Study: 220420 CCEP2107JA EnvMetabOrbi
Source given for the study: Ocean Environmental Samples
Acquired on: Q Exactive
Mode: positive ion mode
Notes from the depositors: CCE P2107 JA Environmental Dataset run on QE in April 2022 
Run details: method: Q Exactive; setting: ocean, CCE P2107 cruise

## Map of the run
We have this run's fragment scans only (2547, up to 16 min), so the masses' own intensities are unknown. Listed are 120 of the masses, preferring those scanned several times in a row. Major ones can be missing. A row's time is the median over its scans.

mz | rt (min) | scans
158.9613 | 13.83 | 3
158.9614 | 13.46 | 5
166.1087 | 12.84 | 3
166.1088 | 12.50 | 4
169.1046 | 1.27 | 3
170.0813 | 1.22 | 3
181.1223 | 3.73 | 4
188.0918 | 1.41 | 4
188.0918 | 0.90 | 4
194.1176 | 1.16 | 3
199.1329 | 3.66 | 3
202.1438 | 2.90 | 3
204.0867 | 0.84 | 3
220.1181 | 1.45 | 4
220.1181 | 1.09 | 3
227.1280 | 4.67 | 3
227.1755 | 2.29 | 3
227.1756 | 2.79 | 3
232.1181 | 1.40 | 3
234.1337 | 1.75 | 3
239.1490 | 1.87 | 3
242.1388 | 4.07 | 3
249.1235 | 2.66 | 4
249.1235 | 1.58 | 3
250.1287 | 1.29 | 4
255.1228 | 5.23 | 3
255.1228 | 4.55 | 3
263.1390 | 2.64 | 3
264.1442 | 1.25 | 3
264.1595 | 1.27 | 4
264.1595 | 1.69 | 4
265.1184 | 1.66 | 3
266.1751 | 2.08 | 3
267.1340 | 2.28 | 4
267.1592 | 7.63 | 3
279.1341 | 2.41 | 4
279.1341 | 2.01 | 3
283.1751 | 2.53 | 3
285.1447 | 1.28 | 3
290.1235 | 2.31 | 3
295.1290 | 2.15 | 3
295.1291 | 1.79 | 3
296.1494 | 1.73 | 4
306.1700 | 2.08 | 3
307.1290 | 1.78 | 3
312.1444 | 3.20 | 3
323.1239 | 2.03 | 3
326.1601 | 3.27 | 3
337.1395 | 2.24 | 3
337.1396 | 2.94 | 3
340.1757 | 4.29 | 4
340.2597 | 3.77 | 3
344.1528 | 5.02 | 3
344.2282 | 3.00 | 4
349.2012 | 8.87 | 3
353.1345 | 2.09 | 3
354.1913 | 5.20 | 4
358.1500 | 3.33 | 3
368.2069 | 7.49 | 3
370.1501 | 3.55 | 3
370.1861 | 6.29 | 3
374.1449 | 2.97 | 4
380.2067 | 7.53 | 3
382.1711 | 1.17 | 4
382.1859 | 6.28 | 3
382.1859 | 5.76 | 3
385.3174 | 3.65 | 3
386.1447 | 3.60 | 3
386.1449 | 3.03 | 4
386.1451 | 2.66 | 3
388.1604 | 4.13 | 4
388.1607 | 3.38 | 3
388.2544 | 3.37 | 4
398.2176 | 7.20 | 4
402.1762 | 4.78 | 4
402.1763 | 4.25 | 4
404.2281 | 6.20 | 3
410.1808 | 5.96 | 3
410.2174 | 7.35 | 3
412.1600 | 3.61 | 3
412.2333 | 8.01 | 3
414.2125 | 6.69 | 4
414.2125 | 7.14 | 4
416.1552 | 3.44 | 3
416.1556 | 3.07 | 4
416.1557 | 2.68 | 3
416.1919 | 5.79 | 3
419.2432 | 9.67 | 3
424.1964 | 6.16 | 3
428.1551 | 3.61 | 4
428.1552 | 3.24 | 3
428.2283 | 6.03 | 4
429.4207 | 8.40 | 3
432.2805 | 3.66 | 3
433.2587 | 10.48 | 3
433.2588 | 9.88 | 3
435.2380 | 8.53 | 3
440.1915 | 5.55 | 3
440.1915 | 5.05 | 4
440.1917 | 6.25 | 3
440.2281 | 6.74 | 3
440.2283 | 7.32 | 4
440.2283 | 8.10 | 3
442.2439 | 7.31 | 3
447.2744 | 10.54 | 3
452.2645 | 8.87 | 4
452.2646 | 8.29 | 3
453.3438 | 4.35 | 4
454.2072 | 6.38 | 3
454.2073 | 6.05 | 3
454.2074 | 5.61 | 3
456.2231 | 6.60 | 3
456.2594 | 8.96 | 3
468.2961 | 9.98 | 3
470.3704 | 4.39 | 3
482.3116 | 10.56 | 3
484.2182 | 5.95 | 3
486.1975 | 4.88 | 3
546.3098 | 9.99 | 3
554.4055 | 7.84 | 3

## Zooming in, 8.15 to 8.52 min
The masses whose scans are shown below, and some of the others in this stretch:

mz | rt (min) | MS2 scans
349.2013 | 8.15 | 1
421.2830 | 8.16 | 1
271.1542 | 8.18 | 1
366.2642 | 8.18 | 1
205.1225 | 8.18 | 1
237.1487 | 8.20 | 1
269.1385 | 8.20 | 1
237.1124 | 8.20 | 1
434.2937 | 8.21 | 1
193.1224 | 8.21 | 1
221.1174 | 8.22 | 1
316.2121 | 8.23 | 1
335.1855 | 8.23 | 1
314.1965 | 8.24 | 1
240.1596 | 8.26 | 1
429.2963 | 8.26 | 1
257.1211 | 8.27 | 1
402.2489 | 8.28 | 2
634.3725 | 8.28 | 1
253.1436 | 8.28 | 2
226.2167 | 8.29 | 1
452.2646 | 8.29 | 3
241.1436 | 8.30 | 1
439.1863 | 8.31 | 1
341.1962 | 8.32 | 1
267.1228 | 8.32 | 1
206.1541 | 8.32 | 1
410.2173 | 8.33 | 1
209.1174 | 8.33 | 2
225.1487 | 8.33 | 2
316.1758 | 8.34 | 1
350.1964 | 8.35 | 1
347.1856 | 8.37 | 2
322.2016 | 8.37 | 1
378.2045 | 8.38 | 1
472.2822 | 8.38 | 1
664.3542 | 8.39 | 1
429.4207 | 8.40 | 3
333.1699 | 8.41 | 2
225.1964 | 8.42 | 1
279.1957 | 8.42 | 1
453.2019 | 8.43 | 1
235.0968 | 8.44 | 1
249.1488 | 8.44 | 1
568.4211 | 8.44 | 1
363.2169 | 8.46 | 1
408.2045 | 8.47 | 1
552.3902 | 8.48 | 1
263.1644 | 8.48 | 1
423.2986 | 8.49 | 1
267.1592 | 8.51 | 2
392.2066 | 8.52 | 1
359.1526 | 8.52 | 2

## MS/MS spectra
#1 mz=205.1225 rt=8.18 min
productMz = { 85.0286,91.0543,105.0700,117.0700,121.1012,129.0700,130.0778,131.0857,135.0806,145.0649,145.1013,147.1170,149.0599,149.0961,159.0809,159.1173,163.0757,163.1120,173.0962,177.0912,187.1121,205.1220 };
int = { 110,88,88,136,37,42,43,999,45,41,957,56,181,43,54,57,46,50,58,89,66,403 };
Composition C13H17O2+; not identified further. Confidence 1.00.
Annotated peaks: 85.0286 C4H5O2+ loss of C9H12; 91.0543 C7H7+ loss of C6H10O2; 105.0700 C8H9+ loss of C5H8O2; 117.0700 C9H9+ loss of C4H8O2; 129.0700 C10H9+ loss of C3H8O2; 135.0806 C9H11O+ loss of C4H6O; 145.0649 C10H9O+ loss of C3H8O; 147.1170 C11H15+ loss of C2H2O2; 149.0599 C9H9O2+ loss of C4H8; 159.0809 C11H11O+ loss of C2H6O; 159.1173 C12H15+ loss of CH2O2; 163.0757 C10H11O2+ loss of C3H6; 163.1120 C11H15O+ loss of C2H2O; 173.0962 C12H13O+ loss of CH4O; 177.0912 C11H13O2+ loss of C2H4; 187.1121 C13H15O+ loss of H2O; 205.1220 precursor

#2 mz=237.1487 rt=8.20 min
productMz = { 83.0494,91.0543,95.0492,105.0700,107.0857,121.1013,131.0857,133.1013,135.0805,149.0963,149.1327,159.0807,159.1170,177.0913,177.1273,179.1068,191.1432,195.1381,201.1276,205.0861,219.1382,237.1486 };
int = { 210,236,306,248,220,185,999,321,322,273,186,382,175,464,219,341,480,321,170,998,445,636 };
Composition C14H21O3+; not identified further. Confidence 1.00.
Annotated peaks: 83.0494 C5H7O+ loss of C9H14O2; 91.0543 C7H7+ loss of C7H14O3; 95.0492 C6H7O+ loss of C8H14O2; 105.0700 C8H9+ loss of C6H12O3; 107.0857 C8H11+ loss of C6H10O3; 121.1013 C9H13+ loss of C5H8O3; 135.0805 C9H11O+ loss of C5H10O2; 149.1327 C11H17+ loss of C3H4O3; 159.0807 C11H11O+; 159.1170 C12H15+ loss of C2H6O3; 177.0913 C11H13O2+ loss of C3H8O; 177.1273 C12H17O+ loss of C2H4O2; 179.1068 C11H15O2+ loss of C3H6O; 191.1432 C13H19O+ loss of CH2O2; 195.1381 C12H19O2+ loss of C2H2O; 201.1276 C14H17O+ loss of 2 H2O; 219.1382 C14H19O2+ loss of H2O; 237.1486 precursor

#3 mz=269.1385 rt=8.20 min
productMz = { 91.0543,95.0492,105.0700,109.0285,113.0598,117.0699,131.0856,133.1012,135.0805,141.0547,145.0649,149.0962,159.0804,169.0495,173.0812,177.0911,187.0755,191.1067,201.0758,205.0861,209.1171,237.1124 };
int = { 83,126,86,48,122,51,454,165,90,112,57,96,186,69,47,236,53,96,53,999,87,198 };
Composition C14H21O5+; not identified further. Confidence 1.00.
Annotated peaks: 91.0543 C7H7+ loss of C7H14O5; 95.0492 C6H7O+ loss of C8H14O4; 105.0700 C8H9+ loss of C6H12O5; 109.0285 C6H5O2+ loss of C8H16O3; 113.0598 C6H9O2+ loss of C8H12O3; 117.0699 C9H9+ loss of C5H12O5; 135.0805 C9H11O+ loss of C5H10O4; 141.0547 C7H9O3+ loss of C7H12O2; 145.0649 C10H9O+; 159.0804 C11H11O+; 169.0495 C8H9O4+ loss of C6H12O; 173.0812 C8H13O4+ loss of C6H8O; 177.0911 C11H13O2+ loss of C3H8O3; 187.0755 C12H11O2+; 191.1067 C12H15O2+ loss of C2H6O3; 201.0758 C9H13O5+ loss of C5H8; 205.0861 C12H13O3+; 209.1171 C12H17O3+ loss of C2H4O2; 237.1124 C13H17O4+ loss of CH4O

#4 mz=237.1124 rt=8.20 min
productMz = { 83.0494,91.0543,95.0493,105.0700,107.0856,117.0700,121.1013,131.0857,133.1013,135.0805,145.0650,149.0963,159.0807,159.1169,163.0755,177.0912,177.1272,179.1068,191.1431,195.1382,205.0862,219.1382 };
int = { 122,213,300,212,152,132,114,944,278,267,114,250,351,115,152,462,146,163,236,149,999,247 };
Composition C13H17O4+; not identified further. Confidence 1.00.
Annotated peaks: 83.0494 C5H7O+ loss of C8H10O3; 91.0543 C7H7+ loss of C6H10O4; 95.0493 C6H7O+ loss of C7H10O3; 105.0700 C8H9+ loss of C5H8O4; 107.0856 C8H11+ loss of C5H6O4; 117.0700 C9H9+ loss of C4H8O4; 121.1013 C9H13+ loss of C4H4O4; 135.0805 C9H11O+ loss of C4H6O3; 145.0650 C10H9O+ loss of C3H8O3; 159.0807 C11H11O+ loss of C2H6O3; 159.1169 C12H15+ loss of CH2O4; 163.0755 C10H11O2+ loss of C3H6O2; 177.0912 C11H13O2+ loss of C2H4O2; 179.1068 C11H15O2+ loss of C2H2O2; 205.0862 C12H13O3+ loss of CH4O

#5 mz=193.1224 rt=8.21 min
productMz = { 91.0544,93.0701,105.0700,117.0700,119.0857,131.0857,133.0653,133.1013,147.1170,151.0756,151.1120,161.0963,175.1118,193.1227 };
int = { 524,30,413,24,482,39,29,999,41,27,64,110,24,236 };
Composition C12H17O2+; not identified further. Confidence 1.00.
Annotated peaks: 91.0544 C7H7+ loss of C5H10O2; 105.0700 C8H9+ loss of C4H8O2; 119.0857 C9H11+ loss of C3H6O2; 147.1170 C11H15+ loss of CH2O2; 151.1120 C10H15O+ loss of C2H2O; 161.0963 C11H13O+ loss of CH4O; 193.1227 precursor

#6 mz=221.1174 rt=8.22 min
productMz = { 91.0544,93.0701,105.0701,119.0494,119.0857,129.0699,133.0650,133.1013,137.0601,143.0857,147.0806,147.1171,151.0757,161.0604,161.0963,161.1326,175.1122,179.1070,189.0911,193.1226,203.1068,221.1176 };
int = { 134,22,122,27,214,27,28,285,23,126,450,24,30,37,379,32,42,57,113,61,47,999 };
Composition C13H17O3+; not identified further. Confidence 1.00.
Annotated peaks: 91.0544 C7H7+ loss of C6H10O3; 93.0701 C7H9+ loss of C6H8O3; 105.0701 C8H9+ loss of C5H8O3; 119.0494 C8H7O+ loss of C5H10O2; 119.0857 C9H11+ loss of C4H6O3; 129.0699 C10H9+ loss of C3H8O3; 133.0650 C9H9O+ loss of C4H8O2; 137.0601 C8H9O2+ loss of C5H8O; 143.0857 C11H11+ loss of C2H6O3; 147.0806 C10H11O+ loss of C3H6O2; 147.1171 C11H15+ loss of C2H2O3; 151.0757 C9H11O2+ loss of C4H6O; 161.0604 C10H9O2+ loss of C3H8O; 161.0963 C11H13O+ loss of C2H4O2; 175.1122 C12H15O+ loss of CH2O2; 179.1070 C11H15O2+ loss of C2H2O; 189.0911 C12H13O2+ loss of CH4O; 193.1226 C12H17O2+ loss of CO; 203.1068 C13H15O2+ loss of H2O; 221.1176 precursor

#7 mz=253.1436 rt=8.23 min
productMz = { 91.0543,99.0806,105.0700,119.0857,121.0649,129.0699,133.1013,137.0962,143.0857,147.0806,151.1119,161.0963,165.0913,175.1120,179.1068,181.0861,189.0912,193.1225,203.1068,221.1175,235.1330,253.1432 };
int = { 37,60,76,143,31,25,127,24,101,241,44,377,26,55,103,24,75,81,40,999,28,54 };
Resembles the [M+H]+ spectrum of Methyl jasmonate (CCC=CCC1C(=O)CCC1CC(=O)OC, m/z 225.1485); the precursor differs by +CO. Likely C14H20O4, observed as [M+H]+. The formula is firmer than the structure.
Annotated peaks: 91.0543 C7H7+ loss of C7H14O4; 105.0700 C8H9+ loss of C6H12O4; 119.0857 C9H11+ loss of C5H10O4; 121.0649 C8H9O+ loss of C6H12O3; 137.0962 C9H13O+ loss of C5H8O3; 147.0806 C10H11O+ loss of C4H10O3; 151.1119 C10H15O+ loss of C4H6O3; 161.0963 C11H13O+ loss of C3H8O3; 165.0913 C10H13O2+ loss of C4H8O2; 175.1120 C12H15O+ loss of C2H6O3; 179.1068 C11H15O2+ loss of C3H6O2; 193.1225 C12H17O2+ loss of C2H4O2; 203.1068 C13H15O2+; 221.1175 C13H17O3+ loss of CH4O; 235.1330 C14H19O3+ loss of H2O; 253.1432 precursor

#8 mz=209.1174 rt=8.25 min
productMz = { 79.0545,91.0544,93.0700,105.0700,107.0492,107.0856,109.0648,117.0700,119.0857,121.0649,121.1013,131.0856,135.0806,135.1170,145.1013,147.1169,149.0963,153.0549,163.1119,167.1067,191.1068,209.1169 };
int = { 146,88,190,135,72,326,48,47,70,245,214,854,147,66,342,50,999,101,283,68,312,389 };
Composition C12H17O3+; not identified further. Confidence 1.00.
Annotated peaks: 79.0545 C6H7+ loss of C6H10O3; 91.0544 C7H7+ loss of C5H10O3; 93.0700 C7H9+ loss of C5H8O3; 105.0700 C8H9+ loss of C4H8O3; 107.0492 C7H7O+ loss of C5H10O2; 107.0856 C8H11+ loss of C4H6O3; 109.0648 C7H9O+ loss of C5H8O2; 117.0700 C9H9+ loss of C3H8O3; 119.0857 C9H11+ loss of C3H6O3; 121.0649 C8H9O+ loss of C4H8O2; 121.1013 C9H13+ loss of C3H4O3; 135.0806 C9H11O+ loss of C3H6O2; 135.1170 C10H15+ loss of C2H2O3; 147.1169 C11H15+ loss of CH2O3; 153.0549 C8H9O3+ loss of C4H8; 163.1119 C11H15O+ loss of CH2O2; 167.1067 C10H15O2+ loss of C2H2O; 191.1068 C12H15O2+ loss of H2O; 209.1169 precursor

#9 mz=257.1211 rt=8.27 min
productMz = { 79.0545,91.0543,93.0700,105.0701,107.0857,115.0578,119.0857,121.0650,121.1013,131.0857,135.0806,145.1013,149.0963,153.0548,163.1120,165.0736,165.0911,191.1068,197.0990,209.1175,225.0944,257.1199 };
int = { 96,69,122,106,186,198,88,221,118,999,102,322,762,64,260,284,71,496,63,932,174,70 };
Ion C13H21O3S+, likely [M+H]+ of C13H20O3S; structure open. Confidence 0.82.
Annotated peaks: 79.0545 C6H7+ loss of C7H14O3S; 91.0543 C7H7+ loss of C6H14O3S; 93.0700 C7H9+ loss of C6H12O3S; 105.0701 C8H9+ loss of C5H12O3S; 107.0857 C8H11+ loss of C5H10O3S; 115.0578 C6H11S+ loss of C7H10O3; 119.0857 C9H11+ loss of C4H10O3S; 121.0650 C8H9O+ loss of C5H12O2S; 121.1013 C9H13+ loss of C4H8O3S; 135.0806 C9H11O+ loss of C4H10O2S; 153.0548 C8H9O3+ loss of C5H12S; 163.1120 C11H15O+ loss of C2H6O2S; 165.0736 C10H13S+ loss of C3H8O3; 165.0911 C10H13O2+ loss of C3H8OS; 191.1068 C12H15O2+; 197.0990 C11H17OS+ loss of C2H4O2; 209.1175 C12H17O3+ loss of CH4S; 225.0944 C12H17O2S+ loss of CH4O; 257.1199 precursor

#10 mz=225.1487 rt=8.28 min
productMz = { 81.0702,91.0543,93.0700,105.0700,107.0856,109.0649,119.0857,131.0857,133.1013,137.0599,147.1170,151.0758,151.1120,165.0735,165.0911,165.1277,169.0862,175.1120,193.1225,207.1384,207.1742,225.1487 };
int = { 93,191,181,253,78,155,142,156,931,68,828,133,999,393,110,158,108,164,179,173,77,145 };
Ion C13H21O3+, likely [M+H]+ of C13H20O3; structure open. Confidence 0.95.
Possible structures for C13H20O3 [M+H]+ (probability): Methyl jasmonate, CCC=CCC1C(=O)CCC1CC(=O)OC: 22%; something else: 78%
Annotated peaks: 81.0702 C6H9+ loss of C7H12O3; 91.0543 C7H7+ loss of C6H14O3; 93.0700 C7H9+ loss of C6H12O3; 105.0700 C8H9+ loss of C5H12O3; 107.0856 C8H11+ loss of C5H10O3; 109.0649 C7H9O+ loss of C6H12O2; 119.0857 C9H11+ loss of C4H10O3; 137.0599 C8H9O2+ loss of C5H12O; 147.1170 C11H15+ loss of C2H6O3; 151.0758 C9H11O2+ loss of C4H10O; 151.1120 C10H15O+ loss of C3H6O2; 165.0911 C10H13O2+ loss of C3H8O; 165.1277 C11H17O+ loss of C2H4O2; 169.0862 C9H13O3+ loss of C4H8; 175.1120 C12H15O+; 193.1225 C12H17O2+ loss of CH4O; 207.1384 C13H19O2+ loss of H2O; 225.1487 precursor

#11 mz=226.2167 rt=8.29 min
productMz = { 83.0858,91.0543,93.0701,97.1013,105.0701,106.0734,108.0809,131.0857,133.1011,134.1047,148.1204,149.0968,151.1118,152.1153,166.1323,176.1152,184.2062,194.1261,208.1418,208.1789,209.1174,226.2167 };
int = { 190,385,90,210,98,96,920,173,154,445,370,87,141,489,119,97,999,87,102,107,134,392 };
Best ion formula, uncertain: C14H28NO+. Confidence 0.57.
Annotated peaks: 83.0858 C6H11+ loss of C8H17NO; 91.0543 C7H7+; 93.0701 C7H9+; 97.1013 C7H13+ loss of C7H15NO; 105.0701 C8H9+; 108.0809 C7H10N+; 184.2062 C12H26N+ loss of C2H2O; 226.2167 precursor

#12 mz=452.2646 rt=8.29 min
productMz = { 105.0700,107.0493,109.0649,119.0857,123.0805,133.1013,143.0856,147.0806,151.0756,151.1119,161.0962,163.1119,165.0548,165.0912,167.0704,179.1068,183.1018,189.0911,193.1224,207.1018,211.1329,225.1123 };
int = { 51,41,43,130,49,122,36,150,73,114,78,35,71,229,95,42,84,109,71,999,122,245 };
Ion C24H38NO7+, likely [M+NH4]+ of C24H34O7; structure open. Confidence 0.99.
Annotated peaks: 105.0700 C8H9+; 107.0493 C7H7O+; 109.0649 C7H9O+; 119.0857 C9H11+; 123.0805 C8H11O+; 147.0806 C10H11O+; 151.0756 C9H11O2+; 151.1119 C10H15O+; 161.0962 C11H13O+; 165.0548 C9H9O3+; 165.0912 C10H13O2+; 167.0704 C9H11O3+; 179.1068 C11H15O2+; 183.1018 C10H15O3+; 189.0911 C12H13O2+; 193.1224 C12H17O2+; 207.1018 C12H15O3+; 211.1329 C12H19O3+; 225.1123 C12H17O4+

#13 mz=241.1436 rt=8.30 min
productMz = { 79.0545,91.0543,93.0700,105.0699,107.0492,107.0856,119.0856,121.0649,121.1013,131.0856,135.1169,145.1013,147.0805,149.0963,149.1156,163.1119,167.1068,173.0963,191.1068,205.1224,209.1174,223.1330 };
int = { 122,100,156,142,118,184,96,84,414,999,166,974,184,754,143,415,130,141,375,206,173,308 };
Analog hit: 12-hydroxyjasmonic acid | O=C(O)CC1CCC(=O)C1CC=CCCO | [M+H]+ | delta +14.0157 | +CH2. That gives C13H20O4 ([M+H]+). Probably one more CH2 (methylated form or homolog); the site is not known. The formula is firmer than the structure.
Annotated peaks: 79.0545 C6H7+ loss of C7H14O4; 91.0543 C7H7+ loss of C6H14O4; 93.0700 C7H9+ loss of C6H12O4; 105.0699 C8H9+ loss of C5H12O4; 107.0492 C7H7O+ loss of C6H14O3; 107.0856 C8H11+ loss of C5H10O4; 119.0856 C9H11+ loss of C4H10O4; 121.0649 C8H9O+ loss of C5H12O3; 121.1013 C9H13+ loss of C4H8O4; 135.1169 C10H15+ loss of C3H6O4; 147.0805 C10H11O+; 163.1119 C11H15O+ loss of C2H6O3; 167.1068 C10H15O2+ loss of C3H6O2; 173.0963 C12H13O+; 191.1068 C12H15O2+; 205.1224 C13H17O2+ loss of 2 H2O; 209.1174 C12H17O3+ loss of CH4O; 223.1330 C13H19O3+ loss of H2O

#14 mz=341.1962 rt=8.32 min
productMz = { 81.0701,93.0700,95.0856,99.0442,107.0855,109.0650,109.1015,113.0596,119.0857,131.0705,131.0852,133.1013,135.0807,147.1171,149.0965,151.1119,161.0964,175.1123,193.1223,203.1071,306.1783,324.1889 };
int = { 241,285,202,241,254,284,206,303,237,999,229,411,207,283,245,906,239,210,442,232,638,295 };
Ion C18H29O6+, likely [M+H]+ of C18H28O6; structure open. Confidence 0.83.
Annotated peaks: 81.0701 C6H9+; 93.0700 C7H9+; 95.0856 C7H11+; 99.0442 C5H7O2+; 107.0855 C8H11+; 109.0650 C7H9O+; 109.1015 C8H13+; 113.0596 C6H9O2+; 119.0857 C9H11+; 131.0705 C6H11O3+; 135.0807 C9H11O+; 147.1171 C11H15+ loss of C7H14O6; 151.1119 C10H15O+ loss of C8H14O5; 161.0964 C11H13O+ loss of C7H16O5; 175.1123 C12H15O+ loss of C6H14O5; 193.1223 C12H17O2+ loss of C6H12O4

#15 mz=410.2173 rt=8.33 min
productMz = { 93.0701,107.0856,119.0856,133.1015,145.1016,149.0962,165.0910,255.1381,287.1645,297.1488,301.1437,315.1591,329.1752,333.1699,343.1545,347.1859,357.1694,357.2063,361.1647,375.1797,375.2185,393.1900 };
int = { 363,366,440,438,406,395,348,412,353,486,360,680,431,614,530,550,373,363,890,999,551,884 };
Ion C21H32NO7+, likely [M+NH4]+ of C21H28O7; structure open. Confidence 0.94.
Annotated peaks: 93.0701 C7H9+; 107.0856 C8H11+; 119.0856 C9H11+; 165.0910 C10H13O2+; 287.1645 C18H23O3+ loss of C3H9NO4; 297.1488 C19H21O3+; 301.1437 C18H21O4+; 315.1591 C19H23O4+; 329.1752 C20H25O4+; 333.1699 C19H25O5+ loss of C2H7NO2; 343.1545 C20H23O5+; 347.1859 C20H27O5+ loss of CH5NO2; 357.1694 C21H25O5+ loss of 2 H2O + NH3; 361.1647 C20H25O6+; 375.1797 C21H27O6+ loss of H2O + NH3; 393.1900 C21H29O7+ loss of NH3

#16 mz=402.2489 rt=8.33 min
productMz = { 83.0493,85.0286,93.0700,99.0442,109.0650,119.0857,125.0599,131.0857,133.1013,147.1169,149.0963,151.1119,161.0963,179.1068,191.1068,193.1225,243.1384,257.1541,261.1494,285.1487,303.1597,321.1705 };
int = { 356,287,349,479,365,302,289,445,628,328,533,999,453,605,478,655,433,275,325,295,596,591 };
Composition C20H36NO7+; not identified further. Confidence 0.99.
Annotated peaks: 83.0493 C5H7O+; 85.0286 C4H5O2+; 93.0700 C7H9+; 99.0442 C5H7O2+; 109.0650 C7H9O+; 119.0857 C9H11+; 125.0599 C7H9O2+; 147.1169 C11H15+; 151.1119 C10H15O+; 161.0963 C11H13O+; 179.1068 C11H15O2+; 191.1068 C12H15O2+; 193.1225 C12H17O2+; 257.1541 C17H21O2+; 285.1487 C18H21O3+; 303.1597 C18H23O4+; 321.1705 C18H25O5+

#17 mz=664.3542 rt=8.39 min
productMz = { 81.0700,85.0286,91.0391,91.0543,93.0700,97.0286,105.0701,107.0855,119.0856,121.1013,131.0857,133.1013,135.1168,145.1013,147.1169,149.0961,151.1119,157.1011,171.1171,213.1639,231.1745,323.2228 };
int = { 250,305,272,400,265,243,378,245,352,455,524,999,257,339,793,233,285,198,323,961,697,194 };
Best ion formula, uncertain: C31H54NO14+.
Annotated peaks: 81.0700 C6H9+; 85.0286 C4H5O2+; 91.0391 C3H7O3+; 91.0543 C7H7+; 93.0700 C7H9+; 97.0286 C5H5O2+; 105.0701 C8H9+; 107.0855 C8H11+; 119.0856 C9H11+; 121.1013 C9H13+; 135.1168 C10H15+; 147.1169 C11H15+; 151.1119 C10H15O+; 157.1011 C12H13+; 171.1171 C13H15+; 213.1639 C16H21+; 231.1745 C16H23O+; 323.2228 C19H31O4+

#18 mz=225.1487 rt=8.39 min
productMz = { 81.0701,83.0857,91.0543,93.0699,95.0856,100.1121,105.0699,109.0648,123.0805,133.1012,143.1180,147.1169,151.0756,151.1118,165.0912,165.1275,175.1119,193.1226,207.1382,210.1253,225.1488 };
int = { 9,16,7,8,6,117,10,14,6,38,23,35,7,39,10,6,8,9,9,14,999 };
Ion C13H21O3+, likely [M+H]+ of C13H20O3; structure open. Confidence 0.77.
Annotated peaks: 81.0701 C6H9+ loss of C7H12O3; 83.0857 C6H11+ loss of C7H10O3; 91.0543 C7H7+ loss of C6H14O3; 93.0699 C7H9+ loss of C6H12O3; 95.0856 C7H11+ loss of C6H10O3; 105.0699 C8H9+ loss of C5H12O3; 109.0648 C7H9O+ loss of C6H12O2; 123.0805 C8H11O+ loss of C5H10O2; 147.1169 C11H15+ loss of C2H6O3; 151.0756 C9H11O2+ loss of C4H10O; 151.1118 C10H15O+ loss of C3H6O2; 165.0912 C10H13O2+ loss of C3H8O; 165.1275 C11H17O+ loss of C2H4O2; 175.1119 C12H15O+; 193.1226 C12H17O2+ loss of CH4O; 207.1382 C13H19O2+ loss of H2O; 210.1253 C12H18O3+•; 225.1488 precursor

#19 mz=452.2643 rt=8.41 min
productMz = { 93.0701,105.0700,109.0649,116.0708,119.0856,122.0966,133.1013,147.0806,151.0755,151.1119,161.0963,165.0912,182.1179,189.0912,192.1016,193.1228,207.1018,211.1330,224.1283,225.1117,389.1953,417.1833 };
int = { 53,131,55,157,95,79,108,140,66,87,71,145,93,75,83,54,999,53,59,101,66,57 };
Ion C24H38NO7+, likely [M+NH4]+ of C24H34O7; structure open. Confidence 0.95.
Annotated peaks: 93.0701 C7H9+; 105.0700 C8H9+; 109.0649 C7H9O+; 119.0856 C9H11+; 147.0806 C10H11O+; 151.0755 C9H11O2+; 151.1119 C10H15O+; 161.0963 C11H13O+; 165.0912 C10H13O2+; 182.1179 C10H16NO2+; 189.0912 C12H13O2+; 192.1016 C11H14NO2+; 193.1228 C12H17O2+; 207.1018 C12H15O3+; 211.1330 C12H19O3+; 224.1283 C12H18NO3+; 225.1117 C12H17O4+; 389.1953 C22H29O6+

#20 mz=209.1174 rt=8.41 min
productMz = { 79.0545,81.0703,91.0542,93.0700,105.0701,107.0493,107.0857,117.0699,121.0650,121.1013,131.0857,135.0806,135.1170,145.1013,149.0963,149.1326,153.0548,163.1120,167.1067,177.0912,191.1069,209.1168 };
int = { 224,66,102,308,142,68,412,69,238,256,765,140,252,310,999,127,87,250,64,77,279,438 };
Composition C12H17O3+; not identified further. Confidence 1.00.
Annotated peaks: 79.0545 C6H7+ loss of C6H10O3; 81.0703 C6H9+ loss of C6H8O3; 91.0542 C7H7+ loss of C5H10O3; 93.0700 C7H9+ loss of C5H8O3; 105.0701 C8H9+ loss of C4H8O3; 107.0493 C7H7O+ loss of C5H10O2; 107.0857 C8H11+ loss of C4H6O3; 117.0699 C9H9+ loss of C3H8O3; 121.0650 C8H9O+ loss of C4H8O2; 121.1013 C9H13+ loss of C3H4O3; 135.0806 C9H11O+ loss of C3H6O2; 135.1170 C10H15+ loss of C2H2O3; 153.0548 C8H9O3+ loss of C4H8; 163.1120 C11H15O+ loss of CH2O2; 167.1067 C10H15O2+ loss of C2H2O; 177.0912 C11H13O2+ loss of CH4O; 191.1069 C12H15O2+ loss of H2O; 209.1168 precursor

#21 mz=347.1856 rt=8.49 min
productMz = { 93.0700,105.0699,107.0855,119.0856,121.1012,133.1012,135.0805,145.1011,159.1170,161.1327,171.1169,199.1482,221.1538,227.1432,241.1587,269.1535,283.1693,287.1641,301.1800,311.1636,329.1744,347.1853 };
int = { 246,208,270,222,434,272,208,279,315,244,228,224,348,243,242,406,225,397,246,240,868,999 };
Composition C20H27O5+; not identified further. Confidence 1.00.
Annotated peaks: 93.0700 C7H9+; 105.0699 C8H9+; 107.0855 C8H11+; 119.0856 C9H11+; 121.1012 C9H13+; 135.0805 C9H11O+; 159.1170 C12H15+ loss of C8H12O5; 161.1327 C12H17+ loss of C8H10O5; 171.1169 C13H15+ loss of C7H12O5; 199.1482 C15H19+ loss of C5H8O5; 221.1538 C14H21O2+ loss of C6H6O3; 227.1432 C16H19O+ loss of C4H8O4; 241.1587 C17H21O+ loss of C3H6O4; 269.1535 C18H21O2+ loss of C2H6O3; 283.1693 C19H23O2+ loss of CH2O2 + H2O; 287.1641 C18H23O3+ loss of C2H4O2; 301.1800 C19H25O3+ loss of CH2O2; 311.1636 C20H23O3+ loss of 2 H2O; 329.1744 C20H25O4+ loss of H2O; 347.1853 precursor

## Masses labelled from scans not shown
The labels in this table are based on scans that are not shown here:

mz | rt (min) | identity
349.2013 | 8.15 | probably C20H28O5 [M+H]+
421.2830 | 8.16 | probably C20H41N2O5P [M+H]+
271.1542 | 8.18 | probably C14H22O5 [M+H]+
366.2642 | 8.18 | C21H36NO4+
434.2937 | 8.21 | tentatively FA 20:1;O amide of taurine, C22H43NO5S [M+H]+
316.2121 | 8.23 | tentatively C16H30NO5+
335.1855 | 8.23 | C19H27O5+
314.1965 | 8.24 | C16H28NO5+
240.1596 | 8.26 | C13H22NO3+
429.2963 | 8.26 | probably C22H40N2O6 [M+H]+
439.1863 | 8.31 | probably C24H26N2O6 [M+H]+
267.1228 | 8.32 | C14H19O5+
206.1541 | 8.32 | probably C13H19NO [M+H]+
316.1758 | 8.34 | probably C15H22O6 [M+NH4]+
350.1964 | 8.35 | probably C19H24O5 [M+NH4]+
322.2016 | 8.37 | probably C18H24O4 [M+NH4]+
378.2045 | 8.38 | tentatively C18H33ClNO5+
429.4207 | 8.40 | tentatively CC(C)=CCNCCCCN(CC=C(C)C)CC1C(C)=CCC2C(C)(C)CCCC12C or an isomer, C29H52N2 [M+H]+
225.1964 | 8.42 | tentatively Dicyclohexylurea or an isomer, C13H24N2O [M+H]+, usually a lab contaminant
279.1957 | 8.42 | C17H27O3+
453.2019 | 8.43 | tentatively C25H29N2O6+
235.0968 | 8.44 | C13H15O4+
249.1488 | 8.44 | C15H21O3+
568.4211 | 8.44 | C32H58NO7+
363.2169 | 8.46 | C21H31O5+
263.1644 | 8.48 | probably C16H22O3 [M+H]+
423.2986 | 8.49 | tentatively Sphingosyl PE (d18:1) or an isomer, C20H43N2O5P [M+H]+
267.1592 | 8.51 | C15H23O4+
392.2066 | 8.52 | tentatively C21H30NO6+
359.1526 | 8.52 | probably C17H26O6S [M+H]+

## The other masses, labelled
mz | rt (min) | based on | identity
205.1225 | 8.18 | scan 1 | C13H17O2+
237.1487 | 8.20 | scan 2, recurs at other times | C14H21O3+ (perhaps background, or a peak's tail)
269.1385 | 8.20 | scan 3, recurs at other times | C14H21O5+ (perhaps background, or a peak's tail)
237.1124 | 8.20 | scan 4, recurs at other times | C13H17O4+ (perhaps background, or a peak's tail)
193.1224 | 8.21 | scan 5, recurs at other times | C12H17O2+ (perhaps background, or a peak's tail)
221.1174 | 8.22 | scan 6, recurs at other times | C13H17O3+ (perhaps background, or a peak's tail)
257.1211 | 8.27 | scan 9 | probably C13H20O3S [M+H]+
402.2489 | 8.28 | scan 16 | C20H36NO7+
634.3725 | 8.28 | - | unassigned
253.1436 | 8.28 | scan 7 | probably C14H20O4 [M+H]+
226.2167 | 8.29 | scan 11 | tentatively C14H28NO+
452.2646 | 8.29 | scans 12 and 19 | probably C24H34O7 [M+NH4]+
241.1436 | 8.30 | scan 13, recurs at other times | probably C13H20O4 [M+H]+ (perhaps background, or a peak's tail)
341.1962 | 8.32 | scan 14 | probably C18H28O6 [M+H]+
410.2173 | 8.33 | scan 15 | probably C21H28O7 [M+NH4]+
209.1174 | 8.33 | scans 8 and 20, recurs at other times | C12H17O3+ (perhaps background, or a peak's tail)
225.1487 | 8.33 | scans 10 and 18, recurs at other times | probably C13H20O3 [M+H]+ (perhaps background, or a peak's tail)
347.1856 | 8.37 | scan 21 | C20H27O5+
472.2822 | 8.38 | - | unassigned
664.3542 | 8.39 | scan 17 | tentatively C31H54NO14+
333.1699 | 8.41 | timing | probably [M+H]+ of the molecule that gives 350.1964 (C19H24O5)
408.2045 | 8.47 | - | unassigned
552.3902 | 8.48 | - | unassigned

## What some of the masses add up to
- At 8.35 min, 2 masses probably come from one molecule, C19H24O5: 350.1964 [M+NH4]+ and 333.1699 [M+H]+.